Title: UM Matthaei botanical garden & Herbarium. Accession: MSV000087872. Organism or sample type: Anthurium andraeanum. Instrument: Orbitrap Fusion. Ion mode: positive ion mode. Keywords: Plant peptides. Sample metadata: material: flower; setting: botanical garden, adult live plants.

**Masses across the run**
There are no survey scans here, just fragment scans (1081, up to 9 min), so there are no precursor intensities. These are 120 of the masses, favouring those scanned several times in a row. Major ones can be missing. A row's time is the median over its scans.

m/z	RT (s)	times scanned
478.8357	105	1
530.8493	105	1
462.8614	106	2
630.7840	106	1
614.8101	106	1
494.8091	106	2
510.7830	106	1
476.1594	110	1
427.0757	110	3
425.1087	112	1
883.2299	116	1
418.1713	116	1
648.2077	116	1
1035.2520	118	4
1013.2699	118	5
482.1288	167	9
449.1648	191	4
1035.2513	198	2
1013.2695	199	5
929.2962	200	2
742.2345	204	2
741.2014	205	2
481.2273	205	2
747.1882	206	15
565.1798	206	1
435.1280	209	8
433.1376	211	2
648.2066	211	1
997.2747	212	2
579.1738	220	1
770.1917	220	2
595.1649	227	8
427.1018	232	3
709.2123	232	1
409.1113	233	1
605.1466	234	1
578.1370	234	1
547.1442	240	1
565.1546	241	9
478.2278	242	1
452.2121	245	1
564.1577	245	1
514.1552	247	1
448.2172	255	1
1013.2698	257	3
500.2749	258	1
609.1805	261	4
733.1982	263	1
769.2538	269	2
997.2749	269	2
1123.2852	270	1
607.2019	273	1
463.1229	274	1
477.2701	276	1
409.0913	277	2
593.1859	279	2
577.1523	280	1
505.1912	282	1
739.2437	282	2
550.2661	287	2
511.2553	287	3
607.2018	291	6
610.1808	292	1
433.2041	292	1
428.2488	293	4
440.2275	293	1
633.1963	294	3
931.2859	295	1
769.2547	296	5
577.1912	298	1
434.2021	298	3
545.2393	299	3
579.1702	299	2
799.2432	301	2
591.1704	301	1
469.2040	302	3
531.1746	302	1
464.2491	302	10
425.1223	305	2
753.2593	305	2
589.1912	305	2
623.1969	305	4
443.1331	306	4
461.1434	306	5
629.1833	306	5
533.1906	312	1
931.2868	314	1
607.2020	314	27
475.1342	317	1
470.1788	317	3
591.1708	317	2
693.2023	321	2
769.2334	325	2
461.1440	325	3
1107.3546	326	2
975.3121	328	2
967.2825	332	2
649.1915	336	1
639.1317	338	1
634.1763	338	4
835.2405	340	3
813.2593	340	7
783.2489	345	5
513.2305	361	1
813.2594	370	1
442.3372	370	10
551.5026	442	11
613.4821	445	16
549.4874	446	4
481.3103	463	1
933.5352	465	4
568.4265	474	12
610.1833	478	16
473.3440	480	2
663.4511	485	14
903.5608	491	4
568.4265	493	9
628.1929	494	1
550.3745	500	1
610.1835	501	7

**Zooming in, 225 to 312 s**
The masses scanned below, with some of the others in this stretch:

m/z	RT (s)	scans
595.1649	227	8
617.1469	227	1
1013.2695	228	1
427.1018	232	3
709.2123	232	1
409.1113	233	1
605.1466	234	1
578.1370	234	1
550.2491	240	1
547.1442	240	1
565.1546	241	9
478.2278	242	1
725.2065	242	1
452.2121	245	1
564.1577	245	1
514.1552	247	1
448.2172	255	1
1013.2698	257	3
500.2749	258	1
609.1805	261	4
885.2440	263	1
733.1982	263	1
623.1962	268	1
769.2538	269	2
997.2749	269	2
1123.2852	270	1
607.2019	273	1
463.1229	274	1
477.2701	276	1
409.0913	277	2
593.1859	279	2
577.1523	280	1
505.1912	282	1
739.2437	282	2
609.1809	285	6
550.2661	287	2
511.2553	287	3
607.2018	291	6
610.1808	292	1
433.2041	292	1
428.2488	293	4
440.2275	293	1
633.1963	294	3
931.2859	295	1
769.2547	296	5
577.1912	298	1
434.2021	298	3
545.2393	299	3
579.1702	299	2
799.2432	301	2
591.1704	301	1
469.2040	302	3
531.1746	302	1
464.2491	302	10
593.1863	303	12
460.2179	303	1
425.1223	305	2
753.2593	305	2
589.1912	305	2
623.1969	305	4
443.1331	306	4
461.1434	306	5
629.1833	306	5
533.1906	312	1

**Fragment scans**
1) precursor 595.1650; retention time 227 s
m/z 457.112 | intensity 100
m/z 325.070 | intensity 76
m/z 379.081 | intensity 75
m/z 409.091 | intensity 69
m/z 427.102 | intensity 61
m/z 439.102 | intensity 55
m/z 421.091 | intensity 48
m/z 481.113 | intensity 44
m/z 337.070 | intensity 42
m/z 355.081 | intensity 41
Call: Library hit: Vicenin 2; C27H30O15; [M+H]+; O=c1cc(-c2ccc(O)cc2)oc2c(C3OC(CO)C(O)C(O)C3O)c(O)c(C3OC(CO)C(O)C(O)C3O)c(O)c12. No standard was run, so an isomer is possible.
Peaks:
  481.113 C25H21O10+
  457.112 C23H21O10+
  427.102 C22H19O9+
  355.081 C19H15O7+
  337.070 C19H13O6+
  325.070 C18H13O6+

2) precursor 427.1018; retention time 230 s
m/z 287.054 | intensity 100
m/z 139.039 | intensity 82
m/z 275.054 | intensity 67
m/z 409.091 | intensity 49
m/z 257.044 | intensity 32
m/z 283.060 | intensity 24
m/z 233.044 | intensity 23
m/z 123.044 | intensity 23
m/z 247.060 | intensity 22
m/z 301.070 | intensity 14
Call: Likely formula C22H18O9 ([M+H]+, ion C22H19O9+). (p = 0.96).
Peaks:
  409.091 C22H17O8+
  301.070 C16H13O6+
  287.054 C15H11O6+
  283.060 C16H11O5+
  275.054 C14H11O6+
  257.044 C14H9O5+
  247.060 C13H11O5+
  233.044 C12H9O5+
  139.039 C7H7O3+
  123.044 C7H7O2+

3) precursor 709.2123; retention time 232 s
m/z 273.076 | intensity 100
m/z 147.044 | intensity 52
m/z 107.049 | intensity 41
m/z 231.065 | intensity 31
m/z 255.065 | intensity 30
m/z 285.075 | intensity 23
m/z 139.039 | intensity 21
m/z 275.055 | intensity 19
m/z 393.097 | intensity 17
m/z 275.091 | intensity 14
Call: Likely formula C36H36O15 ([M+H]+, ion C36H37O15+). (p = 0.99).
Peaks:
  393.097 C22H17O7+
  285.075 C16H13O5+
  275.091 C15H15O5+
  275.055 C14H11O6+
  273.076 C15H13O5+
  255.065 C15H11O4+
  231.065 C13H11O4+
  147.044 C9H7O2+
  139.039 C7H7O3+
  107.049 C7H7O+
Chance of each structure for C36H36O15 [M+H]+:
  OCC1OC(OC2C(c3ccc(O)cc3)Oc3cc(O)cc(O)c3C2c2c(O)cc(O)c3c2OC(c2ccc(O)cc2)C(O)C3)C(O)C(O)C1O (in silico) 0.06
  OCC1OC(OC2Cc3c(O)cc(O)c(C4c5c(O)cc(O)cc5OC(c5ccc(O)cc5)C4O)c3OC2c2ccc(O)cc2)C(O)C(O)C1O (in silico) 0.05
  none of these 0.89

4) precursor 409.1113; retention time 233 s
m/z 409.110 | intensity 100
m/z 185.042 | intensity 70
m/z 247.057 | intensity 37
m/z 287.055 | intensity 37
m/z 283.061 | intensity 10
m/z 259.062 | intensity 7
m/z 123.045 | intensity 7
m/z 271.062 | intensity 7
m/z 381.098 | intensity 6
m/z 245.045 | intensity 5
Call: Likely formula C17H22O10 ([M+Na]+, ion C17H22NaO10+). (p = 0.93).
Peaks:
  409.110 C17H22NaO10+ precursor
  287.055 C15H11O6+
  283.061 C16H11O5+
  247.057 C11H12NaO5+
  185.042 C6H10NaO5+
  123.045 C7H7O2+

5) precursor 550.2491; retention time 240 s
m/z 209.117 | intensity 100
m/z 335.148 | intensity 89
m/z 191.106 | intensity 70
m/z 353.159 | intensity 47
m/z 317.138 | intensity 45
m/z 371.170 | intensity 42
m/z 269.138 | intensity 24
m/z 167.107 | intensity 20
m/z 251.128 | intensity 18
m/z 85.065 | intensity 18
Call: Likely formula C24H36O13 ([M+NH4]+, ion C24H40NO13+). (p = 0.96).
Peaks:
  371.170 C18H27O8+
  353.159 C18H25O7+
  269.138 C14H21O5+
  251.128 C14H19O4+
  209.117 C12H17O3+
  191.106 C12H15O2+
  167.107 C10H15O2+
  85.065 C5H9O+

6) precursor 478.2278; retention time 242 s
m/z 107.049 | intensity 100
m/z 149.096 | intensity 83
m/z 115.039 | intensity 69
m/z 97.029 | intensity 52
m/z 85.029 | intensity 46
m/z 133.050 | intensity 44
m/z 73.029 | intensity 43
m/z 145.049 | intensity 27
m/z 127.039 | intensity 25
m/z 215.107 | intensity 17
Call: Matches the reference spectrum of 4-(4-Hydroxyphenyl)-2-butanyl 6-O-[(4xi)-alpha-L-threo-pentofuranosyl]-beta-D-glucopyranoside. Formula C21H32O11, ion [M+NH4]+, structure CC(CCc1ccc(O)cc1)OC1OC(COC2OC(CO)C(O)C2O)C(O)C(O)C1O. Ambiguous: CC(CCc1ccc(O)cc1)OC1OC(COC2OCC(O)(CO)C2O)C(O)C(O)C1O fits too.
Peaks:
  215.107 C14H15O2+
  149.096 C10H13O+
  145.049 C6H9O4+
  133.050 C5H9O4+
  127.039 C6H7O3+
  115.039 C5H7O3+
  107.049 C7H7O+
  97.029 C5H5O2+
  85.029 C4H5O2+
  73.029 C3H5O2+

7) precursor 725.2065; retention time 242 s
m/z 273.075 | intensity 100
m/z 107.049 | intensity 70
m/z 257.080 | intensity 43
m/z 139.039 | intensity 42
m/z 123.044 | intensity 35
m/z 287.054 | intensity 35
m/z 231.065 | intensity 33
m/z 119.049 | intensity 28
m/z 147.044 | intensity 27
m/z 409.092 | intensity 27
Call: Likely formula C36H36O16 ([M+H]+, ion C36H37O16+). (p = 0.98).
Peaks:
  409.092 C22H17O8+
  287.054 C15H11O6+
  273.075 C15H13O5+
  257.080 C15H13O4+
  231.065 C13H11O4+
  147.044 C9H7O2+
  139.039 C7H7O3+
  123.044 C7H7O2+
  119.049 C8H7O+
  107.049 C7H7O+
Chance of each structure for C36H36O16 [M+H]+:
  OCC1OC(OC2Cc3c(O)cc(O)c(C4c5c(O)cc(O)cc5OC(c5ccc(O)cc5)C4O)c3OC2c2ccc(O)c(O)c2)C(O)C(O)C1O 0.09
  OCC1OC(OC2C(c3ccc(O)cc3)Oc3cc(O)cc(O)c3C2c2c(O)cc(O)c3c2OC(c2ccc(O)c(O)c2)C(O)C3)C(O)C(O)C1O 0.04
  none of these 0.87

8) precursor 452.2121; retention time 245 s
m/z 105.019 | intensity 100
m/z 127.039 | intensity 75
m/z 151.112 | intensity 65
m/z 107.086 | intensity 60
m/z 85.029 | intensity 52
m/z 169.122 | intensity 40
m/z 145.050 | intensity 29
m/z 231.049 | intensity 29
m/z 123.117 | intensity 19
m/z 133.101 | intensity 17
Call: Likely formula C19H30O11 ([M+NH4]+, ion C19H34NO11+). (p = 0.98).
Peaks:
  169.122 C10H17O2+
  151.112 C10H15O+
  145.050 C6H9O4+
  133.101 C10H13+
  127.039 C6H7O3+
  123.117 C9H15+
  107.086 C8H11+
  105.019 C3H5O4+
  85.029 C4H5O2+

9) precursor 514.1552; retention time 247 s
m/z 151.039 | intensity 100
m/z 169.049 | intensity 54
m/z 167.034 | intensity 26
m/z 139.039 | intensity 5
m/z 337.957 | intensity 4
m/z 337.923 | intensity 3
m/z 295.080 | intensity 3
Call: Likely formula C22H24O13 ([M+NH4]+, ion C22H28NO13+). (p = 0.98).
Peaks:
  169.049 C8H9O4+
  167.034 C8H7O4+
  151.039 C8H7O3+
  139.039 C7H7O3+
Chance of each structure for C22H24O13 [M+NH4]+:
  COc1cc(C(=O)Oc2cc(OC3OC(CO)C(O)C(O)C3O)cc(O)c2CC(=O)O)ccc1O 0.12
  none of these 0.88

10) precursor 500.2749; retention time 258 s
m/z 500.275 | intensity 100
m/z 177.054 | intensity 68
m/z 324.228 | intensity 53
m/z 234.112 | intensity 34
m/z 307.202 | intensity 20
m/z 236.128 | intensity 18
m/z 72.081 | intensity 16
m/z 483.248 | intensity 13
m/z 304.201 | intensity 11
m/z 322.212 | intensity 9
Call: Likely formula C27H37N3O6 ([M+H]+, ion C27H38N3O6+). (p = 0.94).
Peaks:
  500.275 C27H38N3O6+ precursor
  483.248 C27H35N2O6+
  324.228 C17H30N3O3+
  322.212 C17H28N3O3+
  307.202 C17H27N2O3+
  304.201 C17H26N3O2+
  236.128 C13H18NO3+
  234.112 C13H16NO3+
  177.054 C10H9O3+
  72.081 C4H10N+
Chance of each structure for C27H37N3O6 [M+H]+:
  COc1cc(C=CC(=O)NCCCNCCCCNC(=O)CCc2ccc(O)c(OC)c2)ccc1O (in silico) 0.13
  COc1cc(C=CC(=O)NCCCN(CCCCN)C(=O)CCc2ccc(O)c(OC)c2)ccc1O (in silico) 0.05
  none of these 0.82

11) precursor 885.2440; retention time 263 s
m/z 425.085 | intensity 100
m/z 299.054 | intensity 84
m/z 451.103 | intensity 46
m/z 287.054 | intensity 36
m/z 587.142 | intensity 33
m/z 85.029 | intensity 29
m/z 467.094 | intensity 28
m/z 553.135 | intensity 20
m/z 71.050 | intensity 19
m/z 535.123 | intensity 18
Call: Likely formula C42H44O21 ([M+H]+, ion C42H45O21+). (p = 0.85).
Peaks:
  587.142 C28H27O14+
  553.135 C28H25O12+
  535.123 C28H23O11+
  451.103 C24H19O9+
  425.085 C22H17O9+
  299.054 C16H11O6+
  287.054 C15H11O6+
  85.029 C4H5O2+
  71.050 C4H7O+

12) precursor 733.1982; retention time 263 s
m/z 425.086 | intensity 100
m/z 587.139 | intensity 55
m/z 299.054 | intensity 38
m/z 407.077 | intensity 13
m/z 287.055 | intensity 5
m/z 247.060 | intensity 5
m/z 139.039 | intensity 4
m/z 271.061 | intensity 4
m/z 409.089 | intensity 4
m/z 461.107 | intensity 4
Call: Likely formula C34H36O18 ([M+H]+, ion C34H37O18+). (p = 0.71).
Peaks:
  587.139 C28H27O14+
  425.086 C22H17O9+
  407.077 C22H15O8+
  299.054 C16H11O6+
  287.055 C15H11O6+
  271.061 C15H11O5+
  247.060 C13H11O5+
  139.039 C7H7O3+

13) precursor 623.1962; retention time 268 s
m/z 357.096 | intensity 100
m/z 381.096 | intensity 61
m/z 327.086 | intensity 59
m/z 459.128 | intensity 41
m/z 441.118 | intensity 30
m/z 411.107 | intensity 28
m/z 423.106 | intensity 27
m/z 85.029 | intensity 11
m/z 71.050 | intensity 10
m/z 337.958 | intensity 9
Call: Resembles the [M+H]+ spectrum of embinin (COc1ccc(-c2cc(=O)c3c(O)c(C4OC(CO)C(O)C(O)C4OC4OC(C)C(O)C(O)C4O)c(OC)cc3o2)cc1, m/z 607.2021); the precursor differs by +O. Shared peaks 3, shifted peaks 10. Ion C29H35O15+, neutral C29H34O15. Likely change: an extra oxygen (hydroxylated or oxidized form).
Peaks:
  459.128 C23H23O10+
  441.118 C23H21O9+
  411.107 C22H19O8+
  381.096 C21H17O7+
  357.096 C19H17O7+
  327.086 C18H15O6+
  85.029 C4H5O2+
  71.050 C4H7O+

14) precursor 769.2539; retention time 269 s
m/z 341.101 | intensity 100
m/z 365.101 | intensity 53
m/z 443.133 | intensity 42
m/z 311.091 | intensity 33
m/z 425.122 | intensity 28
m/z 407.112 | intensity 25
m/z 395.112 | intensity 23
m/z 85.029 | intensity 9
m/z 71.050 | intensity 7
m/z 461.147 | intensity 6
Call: Likely formula C35H44O19 ([M+H]+, ion C35H45O19+). (p = 0.99).
Peaks:
  443.133 C23H23O9+
  425.122 C23H21O8+
  407.112 C23H19O7+
  395.112 C22H19O7+
  365.101 C21H17O6+
  341.101 C19H17O6+
  311.091 C18H15O5+
  85.029 C4H5O2+
  71.050 C4H7O+
Chance of each structure for C35H44O19 [M+H]+:
  COc1ccc(-c2cc(=O)c3c(O)c(C4OC(CO)C(O)C(O)C4OC4OC(CO)C(O)C(O)C4OC4OC(C)C(O)C(O)C4O)c(OC)cc3o2)cc1 (in silico) 0.06
  COc1ccc(-c2cc(=O)c3c(O)c(C4OC(CO)C(O)C(OC5OC(CO)C(O)C(O)C5O)C4OC4OC(C)C(O)C(O)C4O)c(OC)cc3o2)cc1 (in silico) 0.06
  none of these 0.88

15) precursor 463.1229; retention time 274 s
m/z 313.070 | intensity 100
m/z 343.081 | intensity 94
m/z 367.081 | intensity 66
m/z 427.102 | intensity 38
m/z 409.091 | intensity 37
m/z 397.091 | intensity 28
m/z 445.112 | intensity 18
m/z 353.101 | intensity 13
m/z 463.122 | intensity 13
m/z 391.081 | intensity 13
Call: Composition C22H23O11+; not identified further. (p = 1.00).
Peaks:
  463.122 C22H23O11+ precursor
  445.112 C22H21O10+
  427.102 C22H19O9+
  409.091 C22H17O8+
  397.091 C21H17O8+
  391.081 C22H15O7+
  367.081 C20H15O7+
  353.101 C20H17O6+
  343.081 C18H15O7+
  313.070 C17H13O6+

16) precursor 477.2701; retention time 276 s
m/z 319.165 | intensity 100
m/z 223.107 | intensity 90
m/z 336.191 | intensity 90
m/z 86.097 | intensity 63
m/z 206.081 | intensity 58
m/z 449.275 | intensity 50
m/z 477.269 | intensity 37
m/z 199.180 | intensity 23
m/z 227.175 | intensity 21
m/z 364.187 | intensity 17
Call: Likely formula C24H36N4O6 ([M+H]+, ion C24H37N4O6+). (p = 1.00).
Peaks:
  477.269 C24H37N4O6+ precursor
  449.275 C23H37N4O5+
  364.187 C18H26N3O5+
  336.191 C17H26N3O4+
  319.165 C17H23N2O4+
  227.175 C12H23N2O2+
  223.107 C11H15N2O3+
  206.081 C11H12NO3+
  199.180 C11H23N2O+
  86.097 C5H12N+

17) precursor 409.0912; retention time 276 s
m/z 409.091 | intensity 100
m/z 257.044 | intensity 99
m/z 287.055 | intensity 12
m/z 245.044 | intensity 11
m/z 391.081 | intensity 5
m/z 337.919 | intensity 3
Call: Composition C22H17O8+; not identified further. (p = 0.99). Likely class: Flavonoids. May be an in-source fragment.
Peaks:
  409.091 C22H17O8+ precursor
  391.081 C22H15O7+
  287.055 C15H11O6+
  257.044 C14H9O5+
  245.044 C13H9O5+

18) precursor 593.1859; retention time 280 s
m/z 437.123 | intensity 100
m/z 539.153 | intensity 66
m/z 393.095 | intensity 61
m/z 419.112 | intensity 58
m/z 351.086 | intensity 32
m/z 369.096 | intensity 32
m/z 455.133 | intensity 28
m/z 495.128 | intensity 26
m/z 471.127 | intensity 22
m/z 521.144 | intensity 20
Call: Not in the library, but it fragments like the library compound (COc1ccc(-c2cc(=O)c3c(O)c(C4OCC(O)C(O)C4O)c(O)c(C4OC(CO)C(O)C(O)C4O)c3o2)cc1) offset by +14.0157 = +CH2. 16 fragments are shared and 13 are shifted. That gives C28H32O14 ([M+H]+). Likely change: one more CH2 (methylated form or homolog). Treat the relationship as a lead only.
Peaks:
  539.153 C28H27O11+
  521.144 C28H25O10+
  495.128 C26H23O10+
  455.133 C24H23O9+
  369.096 C20H17O7+
  351.086 C20H15O6+

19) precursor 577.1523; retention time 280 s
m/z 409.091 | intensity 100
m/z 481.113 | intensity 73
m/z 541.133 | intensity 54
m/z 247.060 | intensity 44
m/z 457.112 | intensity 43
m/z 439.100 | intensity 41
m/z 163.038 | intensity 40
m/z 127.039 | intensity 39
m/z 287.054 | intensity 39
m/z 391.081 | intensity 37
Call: Composition C27H29O14+; not identified further. (p = 1.00).
Peaks:
  541.133 C27H25O12+
  481.113 C25H21O10+
  457.112 C23H21O10+
  409.091 C22H17O8+
  287.054 C15H11O6+
  247.060 C13H11O5+
  163.038 C9H7O3+
  127.039 C6H7O3+
Chance of each structure for C27H30O15 [M+H-H2O]+:
  Vicenin 2, O=c1cc(-c2ccc(O)cc2)oc2c(C3OC(CO)C(O)C(O)C3O)c(O)c(C3OC(CO)C(O)C(O)C3O)c(O)c12 0.20
  O=c1c(-c2ccc(O)cc2)coc2c(C3OC(CO)C(O)C(O)C3O)c(O)c(C3OC(CO)C(O)C(O)C3O)c(O)c12 0.06
  none of these 0.74

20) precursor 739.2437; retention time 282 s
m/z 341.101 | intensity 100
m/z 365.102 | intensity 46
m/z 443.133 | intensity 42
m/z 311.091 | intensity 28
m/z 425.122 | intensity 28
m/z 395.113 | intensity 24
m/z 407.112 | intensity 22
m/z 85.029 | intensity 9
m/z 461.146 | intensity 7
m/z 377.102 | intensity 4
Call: Likely formula C34H42O18 ([M+H]+, ion C34H43O18+). (p = 0.99).
Peaks:
  461.146 C23H25O10+
  443.133 C23H23O9+
  425.122 C23H21O8+
  407.112 C23H19O7+
  395.113 C22H19O7+
  377.102 C22H17O6+
  365.102 C21H17O6+
  341.101 C19H17O6+
  311.091 C18H15O5+
  85.029 C4H5O2+

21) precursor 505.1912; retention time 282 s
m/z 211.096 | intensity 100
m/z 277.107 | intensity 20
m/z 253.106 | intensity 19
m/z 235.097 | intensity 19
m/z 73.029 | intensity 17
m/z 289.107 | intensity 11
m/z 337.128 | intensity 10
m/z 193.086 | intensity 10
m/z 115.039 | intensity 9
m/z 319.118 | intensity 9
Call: Likely formula C22H32O13 ([M+H]+, ion C22H33O13+). (p = 0.99).
Peaks:
  337.128 C17H21O7+
  277.107 C15H17O5+
  235.097 C13H15O4+
  211.096 C11H15O4+
  193.086 C11H13O3+
  115.039 C5H7O3+
  73.029 C3H5O2+

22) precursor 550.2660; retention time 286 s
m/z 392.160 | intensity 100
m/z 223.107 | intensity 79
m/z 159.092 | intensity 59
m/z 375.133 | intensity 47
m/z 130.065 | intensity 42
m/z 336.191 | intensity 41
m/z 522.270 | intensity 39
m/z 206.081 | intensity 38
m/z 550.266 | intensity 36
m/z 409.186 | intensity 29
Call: Likely formula C29H35N5O6 ([M+H]+, ion C29H36N5O6+). (p = 0.98).
Peaks:
  550.266 C29H36N5O6+ precursor
  522.270 C28H36N5O5+
  409.186 C22H25N4O4+
  392.160 C22H22N3O4+
  336.191 C17H26N3O4+
  223.107 C11H15N2O3+
  206.081 C11H12NO3+
  159.092 C10H11N2+
  130.065 C9H8N+

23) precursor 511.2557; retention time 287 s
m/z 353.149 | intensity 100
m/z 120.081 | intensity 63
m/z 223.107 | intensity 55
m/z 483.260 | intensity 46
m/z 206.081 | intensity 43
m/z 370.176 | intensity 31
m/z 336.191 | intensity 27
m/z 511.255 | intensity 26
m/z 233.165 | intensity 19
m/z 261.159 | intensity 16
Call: Likely formula C27H34N4O6 ([M+H]+, ion C27H35N4O6+). (p = 1.00).
Peaks:
  511.255 C27H35N4O6+ precursor
  483.260 C26H35N4O5+
  370.176 C20H24N3O4+
  353.149 C20H21N2O4+
  336.191 C17H26N3O4+
  261.159 C15H21N2O2+
  233.165 C14H21N2O+
  223.107 C11H15N2O3+
  206.081 C11H12NO3+
  120.081 C8H10N+

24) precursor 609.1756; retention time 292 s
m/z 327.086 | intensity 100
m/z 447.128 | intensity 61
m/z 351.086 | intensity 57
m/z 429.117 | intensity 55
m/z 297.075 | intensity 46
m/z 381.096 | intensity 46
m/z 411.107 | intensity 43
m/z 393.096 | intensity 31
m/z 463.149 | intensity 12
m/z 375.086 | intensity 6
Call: Ranked ion formulas (unconfirmed): C35H29O10+ 0.54. If right, neutral C35H28O10, [M+H]+. Assuming C35H29O10+: peaks explained: 429.117 C22H21O9+, 411.107 C22H19O8+, 393.096 C22H17O7+, 381.096 C21H17O7+, 375.086 C22H15O6+, 351.086 C20H15O6+, 327.086 C18H15O6+, 297.075 C17H13O5+. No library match.

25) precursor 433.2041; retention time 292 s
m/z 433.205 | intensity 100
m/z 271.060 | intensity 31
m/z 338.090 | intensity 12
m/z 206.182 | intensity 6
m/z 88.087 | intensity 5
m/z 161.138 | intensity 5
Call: Composition C18H34NaO10+; not identified further. This ion alone may not settle the call.

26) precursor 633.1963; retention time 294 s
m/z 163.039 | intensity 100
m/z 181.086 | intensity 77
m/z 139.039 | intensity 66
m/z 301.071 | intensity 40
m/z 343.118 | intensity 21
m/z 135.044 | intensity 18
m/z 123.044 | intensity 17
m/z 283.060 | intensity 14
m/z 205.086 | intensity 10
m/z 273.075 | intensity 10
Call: Likely formula C34H32O12 ([M+H]+, ion C34H33O12+). (p = 0.97).
Peaks:
  343.118 C19H19O6+
  301.071 C16H13O6+
  283.060 C16H11O5+
  273.075 C15H13O5+
  205.086 C12H13O3+
  181.086 C10H13O3+
  163.039 C9H7O3+
  139.039 C7H7O3+
  135.044 C8H7O2+
  123.044 C7H7O2+

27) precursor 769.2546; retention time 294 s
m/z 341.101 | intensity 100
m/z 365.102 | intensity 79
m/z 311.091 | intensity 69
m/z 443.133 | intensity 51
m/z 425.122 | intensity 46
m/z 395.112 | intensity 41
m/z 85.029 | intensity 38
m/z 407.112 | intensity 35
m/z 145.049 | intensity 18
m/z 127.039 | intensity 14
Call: Likely formula C35H44O19 ([M+H]+, ion C35H45O19+). (p = 0.98). Likely class: Flavonoids.
Peaks:
  443.133 C23H23O9+
  425.122 C23H21O8+
  407.112 C23H19O7+
  395.112 C22H19O7+
  365.102 C21H17O6+
  341.101 C19H17O6+
  311.091 C18H15O5+
  145.049 C6H9O4+
  127.039 C6H7O3+
  85.029 C4H5O2+
Chance of each structure for C35H44O19 [M+H]+:
  COc1ccc(-c2cc(=O)c3c(O)c(C4OC(CO)C(O)C(O)C4OC4OC(CO)C(O)C(O)C4OC4OC(C)C(O)C(O)C4O)c(OC)cc3o2)cc1 (in silico) 0.06
  COc1ccc(-c2cc(=O)c3c(O)c(C4OC(CO)C(O)C(OC5OC(CO)C(O)C(O)C5O)C4OC4OC(C)C(O)C(O)C4O)c(OC)cc3o2)cc1 (in silico) 0.06
  none of these 0.88

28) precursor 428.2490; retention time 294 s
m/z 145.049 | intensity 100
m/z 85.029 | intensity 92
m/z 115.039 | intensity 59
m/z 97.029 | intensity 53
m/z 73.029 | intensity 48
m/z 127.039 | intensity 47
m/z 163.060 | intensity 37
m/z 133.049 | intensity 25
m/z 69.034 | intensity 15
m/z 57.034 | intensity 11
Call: Likely formula C18H34O10 ([M+NH4]+, ion C18H38NO10+). (p = 1.00). Likely class: Fatty Acyls.
Peaks:
  163.060 C6H11O5+
  145.049 C6H9O4+
  133.049 C5H9O4+
  127.039 C6H7O3+
  115.039 C5H7O3+
  97.029 C5H5O2+
  85.029 C4H5O2+
  73.029 C3H5O2+
  69.034 C4H5O+
  57.034 C3H5O+
Chance of each structure for C18H34O10 [M+NH4]+:
  CCCCCCCOC1OC(COC2OCC(O)C(O)C2O)C(O)C(O)C1O (in silico) 0.20
  none of these 0.80

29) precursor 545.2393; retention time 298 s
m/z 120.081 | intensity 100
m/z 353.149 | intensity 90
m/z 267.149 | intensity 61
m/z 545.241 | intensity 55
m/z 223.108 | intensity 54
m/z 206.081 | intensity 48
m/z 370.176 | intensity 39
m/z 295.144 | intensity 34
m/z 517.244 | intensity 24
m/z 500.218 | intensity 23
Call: Likely formula C30H32N4O6 ([M+H]+, ion C30H33N4O6+). (p = 0.98).
Peaks:
  545.241 C30H33N4O6+ precursor
  517.244 C29H33N4O5+
  500.218 C29H30N3O5+
  370.176 C20H24N3O4+
  353.149 C20H21N2O4+
  295.144 C18H19N2O2+
  267.149 C17H19N2O+
  223.108 C11H15N2O3+
  206.081 C11H12NO3+
  120.081 C8H10N+

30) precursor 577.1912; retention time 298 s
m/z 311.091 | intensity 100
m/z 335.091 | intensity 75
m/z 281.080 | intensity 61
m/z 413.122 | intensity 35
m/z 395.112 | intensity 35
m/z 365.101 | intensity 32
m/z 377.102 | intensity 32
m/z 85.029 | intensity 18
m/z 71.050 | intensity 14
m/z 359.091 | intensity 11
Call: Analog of embinin (COc1ccc(-c2cc(=O)c3c(O)c(C4OC(CO)C(O)C(O)C4OC4OC(C)C(O)C(O)C4O)c(OC)cc3o2)cc1); mass difference -30.0106, -CH2O. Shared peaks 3, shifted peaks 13. That gives C28H32O13 ([M+H]+).
Peaks:
  413.122 C22H21O8+
  395.112 C22H19O7+
  365.101 C21H17O6+
  335.091 C20H15O5+
  311.091 C18H15O5+
  281.080 C17H13O4+
  85.029 C4H5O2+
  71.050 C4H7O+

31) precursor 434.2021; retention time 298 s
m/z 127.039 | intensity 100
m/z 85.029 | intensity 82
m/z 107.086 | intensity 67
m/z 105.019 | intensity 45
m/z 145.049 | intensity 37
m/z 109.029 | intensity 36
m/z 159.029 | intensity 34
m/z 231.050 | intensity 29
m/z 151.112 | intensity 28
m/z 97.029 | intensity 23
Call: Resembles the [M+NH4]+ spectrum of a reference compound (Cc1cc(OC2OC(COC(=O)CC(=O)O)C(O)C(O)C2O)c(C(C)C)cc1O, m/z 432.1864); the precursor differs by +H2. (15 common, 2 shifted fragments) So [M+NH4]+ of C19H28O10. The scaffold is a hypothesis.
Peaks:
  231.050 C9H11O7+
  159.029 C6H7O5+
  151.112 C10H15O+
  145.049 C6H9O4+
  127.039 C6H7O3+
  109.029 C6H5O2+
  105.019 C3H5O4+
  97.029 C5H5O2+
  85.029 C4H5O2+

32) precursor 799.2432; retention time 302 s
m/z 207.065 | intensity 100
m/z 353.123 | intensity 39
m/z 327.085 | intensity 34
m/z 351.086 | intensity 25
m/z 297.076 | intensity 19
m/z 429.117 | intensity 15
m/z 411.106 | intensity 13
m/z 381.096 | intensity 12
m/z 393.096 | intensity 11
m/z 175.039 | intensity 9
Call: Likely formula C39H42O18 ([M+H]+, ion C39H43O18+). (p = 0.99). Likely class: Flavonoids.
Peaks:
  429.117 C22H21O9+
  411.106 C22H19O8+
  393.096 C22H17O7+
  381.096 C21H17O7+
  353.123 C17H21O8+
  351.086 C20H15O6+
  327.085 C18H15O6+
  297.076 C17H13O5+
  207.065 C11H11O4+
  175.039 C10H7O3+

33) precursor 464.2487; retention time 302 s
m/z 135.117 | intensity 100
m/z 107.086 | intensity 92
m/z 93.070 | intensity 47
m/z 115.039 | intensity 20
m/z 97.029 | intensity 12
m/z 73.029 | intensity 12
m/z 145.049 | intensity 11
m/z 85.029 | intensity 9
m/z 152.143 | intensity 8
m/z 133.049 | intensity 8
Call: [M+NH4]+ of C21H34O10: CC1(C)C2CC=C(COC3OC(COC4OCC(O)(CO)C4O)C(O)C(O)C3O)C1C2, or an isomer much like it. (p = 0.95).
Peaks:
  152.143 C10H18N+
  145.049 C6H9O4+
  135.117 C10H15+
  133.049 C5H9O4+
  115.039 C5H7O3+
  107.086 C8H11+
  97.029 C5H5O2+
  93.070 C7H9+
  85.029 C4H5O2+
  73.029 C3H5O2+
Chance of each structure for C21H34O10 [M+NH4]+:
  CC1(C)C2CC=C(COC3OC(COC4OC(CO)C(O)C4O)C(O)C(O)C3O)C1C2 0.09
  CC1(C)C2CC=C(COC3OC(COC4OCC(O)(CO)C4O)C(O)C(O)C3O)C1C2 0.09
  CC1(C)C2C=C(COC3OC(COC4OCC(O)(CO)C4O)C(O)C(O)C3O)CC1C2 0.08
  CC1(C)C2CC=C(COC3OC(COC4OCC(O)C(O)C4O)C(O)C(O)C3O)C1C2 0.05
  none of these 0.69

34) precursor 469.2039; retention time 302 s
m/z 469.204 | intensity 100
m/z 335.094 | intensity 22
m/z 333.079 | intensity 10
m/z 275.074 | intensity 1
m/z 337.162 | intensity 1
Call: Comes out with scan 33, and the two masses fit one molecule, C21H34O10, as [M+NH4]+ there and [M+Na]+ here. That would make the ion C21H34NaO10+.
Peaks:
  469.204 C21H34NaO10+ precursor
  335.094 C11H20NaO10+
  333.079 C11H18NaO10+
Chance of each structure for C21H34O10 [M+Na]+:
  CC1(C)C2CC=C(COC3OC(COC4OC(CO)C(O)C4O)C(O)C(O)C3O)C1C2 0.06
  CC1(C)C2C=C(COC3OC(COC4OCC(O)(CO)C4O)C(O)C(O)C3O)CC1C2 0.04
  none of these 0.90

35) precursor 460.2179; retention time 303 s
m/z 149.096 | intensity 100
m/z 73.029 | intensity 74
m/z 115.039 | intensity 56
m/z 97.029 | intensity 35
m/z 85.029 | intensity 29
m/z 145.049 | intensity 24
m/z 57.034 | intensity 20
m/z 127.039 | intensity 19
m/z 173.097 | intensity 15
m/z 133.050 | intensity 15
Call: Likely formula C21H30O10 ([M+NH4]+, ion C21H34NO10+). (p = 0.96). Likely class: Fatty Acyls.
Peaks:
  173.097 C12H13O+
  149.096 C10H13O+
  145.049 C6H9O4+
  133.050 C5H9O4+
  127.039 C6H7O3+
  115.039 C5H7O3+
  97.029 C5H5O2+
  85.029 C4H5O2+
  73.029 C3H5O2+
  57.034 C3H5O+

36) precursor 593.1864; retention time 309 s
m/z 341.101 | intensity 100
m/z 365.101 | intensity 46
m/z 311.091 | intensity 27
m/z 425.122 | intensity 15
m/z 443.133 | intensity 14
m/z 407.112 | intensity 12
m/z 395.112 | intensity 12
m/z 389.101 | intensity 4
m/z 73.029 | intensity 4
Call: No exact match. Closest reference: embinin, COc1ccc(-c2cc(=O)c3c(O)c(C4OC(CO)C(O)C(O)C4OC4OC(C)C(O)C(O)C4O)c(OC)cc3o2)cc1 ([M+H]+ 607.2021), shifted by -14.0157 (-CH2). 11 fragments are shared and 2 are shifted. Likely C28H32O14, observed as [M+H]+. Probably one CH2 fewer (demethylated form or lower homolog); the site is not known.
Peaks:
  443.133 C23H23O9+
  425.122 C23H21O8+
  395.112 C22H19O7+
  365.101 C21H17O6+
  341.101 C19H17O6+
  311.091 C18H15O5+

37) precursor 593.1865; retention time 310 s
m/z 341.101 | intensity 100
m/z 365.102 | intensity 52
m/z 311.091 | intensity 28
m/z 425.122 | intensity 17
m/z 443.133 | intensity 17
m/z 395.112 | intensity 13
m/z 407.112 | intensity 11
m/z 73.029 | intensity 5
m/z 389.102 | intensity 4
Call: Level 3: related to the [M+H]+ ion of embinin, COc1ccc(-c2cc(=O)c3c(O)c(C4OC(CO)C(O)C(O)C4OC4OC(C)C(O)C(O)C4O)c(OC)cc3o2)cc1, with -CH2 (-14.0157 Da). 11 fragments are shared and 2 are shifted. Ion C28H33O14+, neutral C28H32O14. Probably one CH2 fewer (demethylated form or lower homolog); the site is not known.
Peaks:
  443.133 C23H23O9+
  425.122 C23H21O8+
  395.112 C22H19O7+
  365.102 C21H17O6+
  341.101 C19H17O6+
  311.091 C18H15O5+

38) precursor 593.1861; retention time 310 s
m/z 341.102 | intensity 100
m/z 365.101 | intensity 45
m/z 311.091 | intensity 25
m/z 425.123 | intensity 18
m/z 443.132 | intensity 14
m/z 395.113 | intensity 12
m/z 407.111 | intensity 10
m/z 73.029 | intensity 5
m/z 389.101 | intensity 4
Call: Likely formula C28H32O14 ([M+H]+, ion C28H33O14+). (p = 1.00).
Peaks:
  443.132 C23H23O9+
  425.123 C23H21O8+
  395.113 C22H19O7+
  365.101 C21H17O6+
  341.102 C19H17O6+
  311.091 C18H15O5+
  73.029 C3H5O2+
Chance of each structure for C28H32O14 [M+H]+:
  COc1ccc(-c2cc(=O)c3c(O)c(C4OC(CO)C(O)C(O)C4OC4OCC(O)C(O)C4O)c(OC)cc3o2)cc1 (in silico) 0.16
  none of these 0.84

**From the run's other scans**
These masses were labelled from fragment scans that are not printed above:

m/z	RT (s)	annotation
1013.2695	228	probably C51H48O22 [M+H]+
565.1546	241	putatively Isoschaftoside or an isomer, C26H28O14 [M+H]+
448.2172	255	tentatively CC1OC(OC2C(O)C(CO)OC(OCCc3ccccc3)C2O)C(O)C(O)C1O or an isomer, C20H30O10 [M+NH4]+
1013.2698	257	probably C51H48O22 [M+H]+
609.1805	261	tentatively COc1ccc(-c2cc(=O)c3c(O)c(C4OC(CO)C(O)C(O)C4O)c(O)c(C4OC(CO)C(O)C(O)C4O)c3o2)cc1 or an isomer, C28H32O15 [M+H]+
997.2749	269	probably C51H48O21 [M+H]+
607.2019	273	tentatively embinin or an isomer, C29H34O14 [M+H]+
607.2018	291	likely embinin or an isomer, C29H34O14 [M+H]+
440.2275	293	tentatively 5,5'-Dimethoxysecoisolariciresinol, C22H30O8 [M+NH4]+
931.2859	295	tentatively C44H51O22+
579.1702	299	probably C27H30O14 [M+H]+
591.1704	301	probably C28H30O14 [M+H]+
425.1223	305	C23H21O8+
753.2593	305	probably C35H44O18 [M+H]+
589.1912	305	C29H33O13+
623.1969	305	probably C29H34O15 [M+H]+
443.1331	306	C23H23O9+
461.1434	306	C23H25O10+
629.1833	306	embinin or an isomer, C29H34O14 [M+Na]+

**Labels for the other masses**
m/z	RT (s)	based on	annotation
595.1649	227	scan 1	putatively Vicenin 2, C27H30O15 [M+H]+
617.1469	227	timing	probably [M+Na]+ of the molecule that gives 595.1649 (putatively Vicenin 2)
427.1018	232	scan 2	probably C22H18O9 [M+H]+
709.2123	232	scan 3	probably C36H36O15 [M+H]+
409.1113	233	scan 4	probably C17H22O10 [M+Na]+
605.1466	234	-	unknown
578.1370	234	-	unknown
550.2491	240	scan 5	probably C24H36O13 [M+NH4]+
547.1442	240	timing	probably [M+H-H2O]+ of the molecule that gives 565.1546 (putatively Isoschaftoside or an isomer)
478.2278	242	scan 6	putatively 4-(4-Hydroxyphenyl)-2-butanyl 6-O-[(4xi)-alpha-L-threo-pentofuranosyl]-beta-D-glucopyranoside or an isomer, C21H32O11 [M+NH4]+
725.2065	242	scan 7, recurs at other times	probably C36H36O16 [M+H]+ (perhaps background, or a peak's tail)
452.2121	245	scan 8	probably C19H30O11 [M+NH4]+
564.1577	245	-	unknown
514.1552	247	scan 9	probably C22H24O13 [M+NH4]+
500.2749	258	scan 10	probably C27H37N3O6 [M+H]+
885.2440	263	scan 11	probably C42H44O21 [M+H]+
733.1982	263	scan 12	probably C34H36O18 [M+H]+
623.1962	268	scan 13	probably C29H34O15 [M+H]+
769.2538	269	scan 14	probably C35H44O19 [M+H]+
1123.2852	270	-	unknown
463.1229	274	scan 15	C22H23O11+
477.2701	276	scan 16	probably C24H36N4O6 [M+H]+
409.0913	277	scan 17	C22H17O8+
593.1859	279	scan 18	probably C28H32O14 [M+H]+
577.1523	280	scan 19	C27H29O14+
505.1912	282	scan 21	probably C22H32O13 [M+H]+
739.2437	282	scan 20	probably C34H42O18 [M+H]+
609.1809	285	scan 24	unknown
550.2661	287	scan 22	probably C29H35N5O6 [M+H]+
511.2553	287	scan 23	probably C27H34N4O6 [M+H]+
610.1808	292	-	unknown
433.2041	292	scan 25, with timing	probably [M+Na]+ of the molecule that gives 428.2488 (C18H34O10)
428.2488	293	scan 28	probably C18H34O10 [M+NH4]+
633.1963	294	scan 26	probably C34H32O12 [M+H]+
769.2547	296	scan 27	probably C35H44O19 [M+H]+
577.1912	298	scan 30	probably C28H32O13 [M+H]+
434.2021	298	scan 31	probably C19H28O10 [M+NH4]+
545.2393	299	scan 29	probably C30H32N4O6 [M+H]+
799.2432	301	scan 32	probably C39H42O18 [M+H]+
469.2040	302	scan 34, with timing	probably [M+Na]+ of the molecule that gives 464.2491 (C21H34O10)
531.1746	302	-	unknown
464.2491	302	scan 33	CC1(C)C2CC=C(COC3OC(COC4OCC(O)(CO)C4O)C(O)C(O)C3O)C1C2 or an isomer, C21H34O10 [M+NH4]+
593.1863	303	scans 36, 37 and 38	probably C28H32O14 [M+H]+
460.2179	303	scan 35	probably C21H30O10 [M+NH4]+
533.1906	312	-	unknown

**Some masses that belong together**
- At 227 s, 2 masses probably come from one molecule, putatively Vicenin 2 (C27H30O15): 595.1649 [M+H]+ and 617.1469 [M+Na]+.
- At 241 s, 2 masses probably come from one molecule, putatively Isoschaftoside or an isomer (C26H28O14): 565.1546 [M+H]+ and 547.1442 [M+H-H2O]+.
- At 293 s, 2 masses probably come from one molecule, C18H34O10: 428.2488 [M+NH4]+ and 433.2041 [M+Na]+.
- At 302 s, 2 masses probably come from one molecule, CC1(C)C2CC=C(COC3OC(COC4OCC(O)(CO)C4O)C(O)C(O)C3O)C1C2 or an isomer (C21H34O10): 464.2491 [M+NH4]+ and 469.2040 [M+Na]+.